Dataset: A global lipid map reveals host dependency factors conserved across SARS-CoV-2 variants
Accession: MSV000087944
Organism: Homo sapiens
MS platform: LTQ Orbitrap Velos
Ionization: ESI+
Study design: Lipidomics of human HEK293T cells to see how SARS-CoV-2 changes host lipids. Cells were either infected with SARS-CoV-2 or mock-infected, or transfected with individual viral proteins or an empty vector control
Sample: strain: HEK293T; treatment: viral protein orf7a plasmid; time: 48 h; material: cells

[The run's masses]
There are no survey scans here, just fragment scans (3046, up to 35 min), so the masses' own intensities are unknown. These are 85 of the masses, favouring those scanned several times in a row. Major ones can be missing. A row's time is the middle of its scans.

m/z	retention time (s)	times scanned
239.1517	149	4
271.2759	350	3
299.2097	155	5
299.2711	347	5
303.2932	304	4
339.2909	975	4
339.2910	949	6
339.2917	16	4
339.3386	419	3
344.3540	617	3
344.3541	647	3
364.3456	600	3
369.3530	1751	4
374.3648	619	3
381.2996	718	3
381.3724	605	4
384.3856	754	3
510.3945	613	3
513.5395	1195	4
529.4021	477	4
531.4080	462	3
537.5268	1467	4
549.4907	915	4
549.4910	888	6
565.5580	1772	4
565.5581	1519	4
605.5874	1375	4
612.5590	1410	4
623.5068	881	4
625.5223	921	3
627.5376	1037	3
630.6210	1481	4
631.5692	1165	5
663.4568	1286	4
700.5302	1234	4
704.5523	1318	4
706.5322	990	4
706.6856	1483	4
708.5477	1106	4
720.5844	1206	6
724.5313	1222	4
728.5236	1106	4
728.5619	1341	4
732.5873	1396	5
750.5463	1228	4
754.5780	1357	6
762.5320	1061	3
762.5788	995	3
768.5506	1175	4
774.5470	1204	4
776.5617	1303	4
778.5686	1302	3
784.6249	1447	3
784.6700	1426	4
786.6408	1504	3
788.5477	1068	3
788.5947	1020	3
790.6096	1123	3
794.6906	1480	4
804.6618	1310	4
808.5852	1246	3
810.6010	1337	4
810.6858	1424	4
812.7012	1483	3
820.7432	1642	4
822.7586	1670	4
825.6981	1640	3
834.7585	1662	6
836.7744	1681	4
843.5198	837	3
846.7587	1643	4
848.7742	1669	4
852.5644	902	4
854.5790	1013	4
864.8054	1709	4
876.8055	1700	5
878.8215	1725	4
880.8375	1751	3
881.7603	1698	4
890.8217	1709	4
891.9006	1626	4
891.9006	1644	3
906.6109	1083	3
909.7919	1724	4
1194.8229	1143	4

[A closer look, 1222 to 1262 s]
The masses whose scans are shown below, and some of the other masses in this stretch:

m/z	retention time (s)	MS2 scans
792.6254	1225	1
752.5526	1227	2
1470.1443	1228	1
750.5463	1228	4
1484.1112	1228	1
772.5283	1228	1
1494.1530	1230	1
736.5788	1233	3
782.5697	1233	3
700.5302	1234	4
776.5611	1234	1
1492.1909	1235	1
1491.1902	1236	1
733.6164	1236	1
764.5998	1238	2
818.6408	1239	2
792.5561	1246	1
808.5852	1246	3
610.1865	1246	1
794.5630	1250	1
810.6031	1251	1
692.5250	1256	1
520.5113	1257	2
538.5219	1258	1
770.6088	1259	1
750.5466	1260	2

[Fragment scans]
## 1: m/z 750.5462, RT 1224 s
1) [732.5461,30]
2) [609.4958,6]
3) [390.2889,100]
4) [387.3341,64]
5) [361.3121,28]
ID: Ion formula C43H77NO7P+; adduct and structure open. A better scan would help confirm this.

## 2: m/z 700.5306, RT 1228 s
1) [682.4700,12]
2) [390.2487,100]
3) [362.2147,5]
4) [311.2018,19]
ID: Ion formula C39H75NO7P+; adduct and structure open. A better scan would help confirm this.

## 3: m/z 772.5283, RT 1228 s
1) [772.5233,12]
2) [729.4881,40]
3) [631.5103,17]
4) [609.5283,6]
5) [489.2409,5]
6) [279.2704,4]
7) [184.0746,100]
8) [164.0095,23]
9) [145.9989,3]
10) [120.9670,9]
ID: Best ion formula, uncertain: C43H76NNaO7P+. Class: Glycerophospholipids.
Peak assignments: m/z 164.0095 C2H8NNaO4P+; m/z 489.2409 C25H39NaO6P+; m/z 609.5283 C41H69O3+; m/z 729.4881 C41H71NaO7P+ (loss of C2H5N); m/z 772.5233 C43H76NNaO7P+ (precursor)

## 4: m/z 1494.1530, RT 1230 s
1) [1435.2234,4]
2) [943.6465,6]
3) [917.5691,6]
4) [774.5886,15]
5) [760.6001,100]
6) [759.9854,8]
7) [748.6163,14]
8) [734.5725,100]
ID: Best ion formula, uncertain: C80H164N2NaO16P2+. Another ion of the same compound would help confirm this. Some main peaks are unassigned, so the spectrum may be mixed.

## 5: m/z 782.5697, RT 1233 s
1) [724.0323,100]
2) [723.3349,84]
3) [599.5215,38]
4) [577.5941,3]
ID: Best ion formula, uncertain: C42H82NNaO8P+. Some main peaks are unassigned, so the spectrum may be mixed.

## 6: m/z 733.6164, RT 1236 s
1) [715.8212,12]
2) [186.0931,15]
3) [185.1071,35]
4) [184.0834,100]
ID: Best ion formula, uncertain: C41H84N2O6P+. The selected precursor is its M+2 isotope peak.

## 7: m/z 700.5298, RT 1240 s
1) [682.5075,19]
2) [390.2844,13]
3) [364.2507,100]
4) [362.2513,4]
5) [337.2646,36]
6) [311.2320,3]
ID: Ion formula C39H75NO7P+; adduct and structure open. Class: Glycerophospholipids. A better scan would help confirm this.
Peak assignments: m/z 362.2513 C25H32NO+; m/z 364.2507 C21H34NO4+

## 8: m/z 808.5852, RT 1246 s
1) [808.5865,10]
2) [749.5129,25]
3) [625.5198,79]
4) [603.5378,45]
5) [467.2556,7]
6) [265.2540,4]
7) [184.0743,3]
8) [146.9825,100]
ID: Ion formula C44H84NNaO8P+; adduct and structure open. Class: Glycerophospholipids.
Peak assignments: m/z 146.9825 C2H5NaO4P+; m/z 265.2540 C18H33O+; m/z 467.2556 C23H41NaO6P+; m/z 749.5129 C41H75NaO8P+ (loss of C3H9N); m/z 808.5865 C44H84NNaO8P+ (precursor)

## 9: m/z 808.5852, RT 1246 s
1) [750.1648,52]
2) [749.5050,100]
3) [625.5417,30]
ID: Best ion formula, uncertain: C44H84NNaO8P+.

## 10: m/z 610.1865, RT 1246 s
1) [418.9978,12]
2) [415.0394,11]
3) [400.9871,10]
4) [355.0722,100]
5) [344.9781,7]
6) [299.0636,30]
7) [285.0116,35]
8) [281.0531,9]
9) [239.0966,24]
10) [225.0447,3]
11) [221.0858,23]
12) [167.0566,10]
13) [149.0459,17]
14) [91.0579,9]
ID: Likely siloxane background ion.

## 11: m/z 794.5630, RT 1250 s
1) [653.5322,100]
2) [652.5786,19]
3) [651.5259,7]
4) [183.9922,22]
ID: Best ion formula, uncertain: C45H79NO8P+. The selected precursor is its M+2 isotope peak.

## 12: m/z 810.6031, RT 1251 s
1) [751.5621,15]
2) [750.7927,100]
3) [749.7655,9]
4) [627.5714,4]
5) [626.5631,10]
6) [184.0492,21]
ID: Best ion formula, uncertain: C46H85NO8P+. A better scan would help confirm this. Some main peaks are unassigned, so the spectrum may be mixed.

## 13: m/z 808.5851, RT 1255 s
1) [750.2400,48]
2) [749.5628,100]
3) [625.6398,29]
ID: Best ion formula, uncertain: C44H84NNaO8P+. A better scan would help confirm this.

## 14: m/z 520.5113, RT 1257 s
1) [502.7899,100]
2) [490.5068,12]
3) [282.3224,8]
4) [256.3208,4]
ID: Likely inorganic or metal-containing ion.

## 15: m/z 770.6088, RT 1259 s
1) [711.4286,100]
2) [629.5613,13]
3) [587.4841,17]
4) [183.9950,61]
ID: Best ion formula, uncertain: C44H85NO7P+. Some main peaks are unassigned, so the spectrum may be mixed.

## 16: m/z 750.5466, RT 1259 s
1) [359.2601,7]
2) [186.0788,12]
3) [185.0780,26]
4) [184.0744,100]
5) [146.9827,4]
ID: Best ion formula, uncertain: C43H77NO7P+. Class: Glycerophospholipids.
Peak assignments: m/z 184.0744 C5H15NO4P+; m/z 359.2601 C23H35O3+

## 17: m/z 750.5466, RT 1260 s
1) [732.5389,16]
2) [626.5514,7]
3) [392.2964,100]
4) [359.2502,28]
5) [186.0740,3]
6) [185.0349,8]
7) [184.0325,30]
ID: Probably PE 38:4, C43H78NO8P, as [M+H-H2O]+. A better scan would help confirm this.
Peak assignments: m/z 392.2964 C27H38NO+; m/z 732.5389 C43H75NO6P+ (loss of H2O)

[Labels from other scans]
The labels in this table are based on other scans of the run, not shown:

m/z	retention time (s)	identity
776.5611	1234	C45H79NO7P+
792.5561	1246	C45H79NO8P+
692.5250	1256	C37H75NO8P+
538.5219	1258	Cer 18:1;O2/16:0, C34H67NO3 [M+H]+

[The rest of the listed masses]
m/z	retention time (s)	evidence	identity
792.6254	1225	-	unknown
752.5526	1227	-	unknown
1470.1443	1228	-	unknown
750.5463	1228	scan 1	probably C43H77NO7P+
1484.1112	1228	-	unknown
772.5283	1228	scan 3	tentatively C43H76NNaO7P+
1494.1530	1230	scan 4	tentatively C80H164N2NaO16P2+ (the spectrum may be mixed)
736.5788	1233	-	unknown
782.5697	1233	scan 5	tentatively C42H82NNaO8P+ (the spectrum may be mixed)
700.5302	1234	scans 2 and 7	probably C39H75NO7P+
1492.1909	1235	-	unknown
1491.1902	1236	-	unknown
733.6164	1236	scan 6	perhaps an isotope peak of C41H84N2O6P+
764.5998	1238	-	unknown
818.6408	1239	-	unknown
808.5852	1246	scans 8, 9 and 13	C44H84NNaO8P+
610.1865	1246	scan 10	probably a siloxane background ion
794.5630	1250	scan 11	perhaps an isotope peak of C45H79NO8P+
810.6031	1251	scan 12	tentatively C46H85NO8P+ (the spectrum may be mixed)
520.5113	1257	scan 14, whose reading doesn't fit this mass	unknown
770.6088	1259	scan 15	tentatively C44H85NO7P+ (the spectrum may be mixed)
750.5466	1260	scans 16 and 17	likely PE 38:4, C43H78NO8P [M+H-H2O]+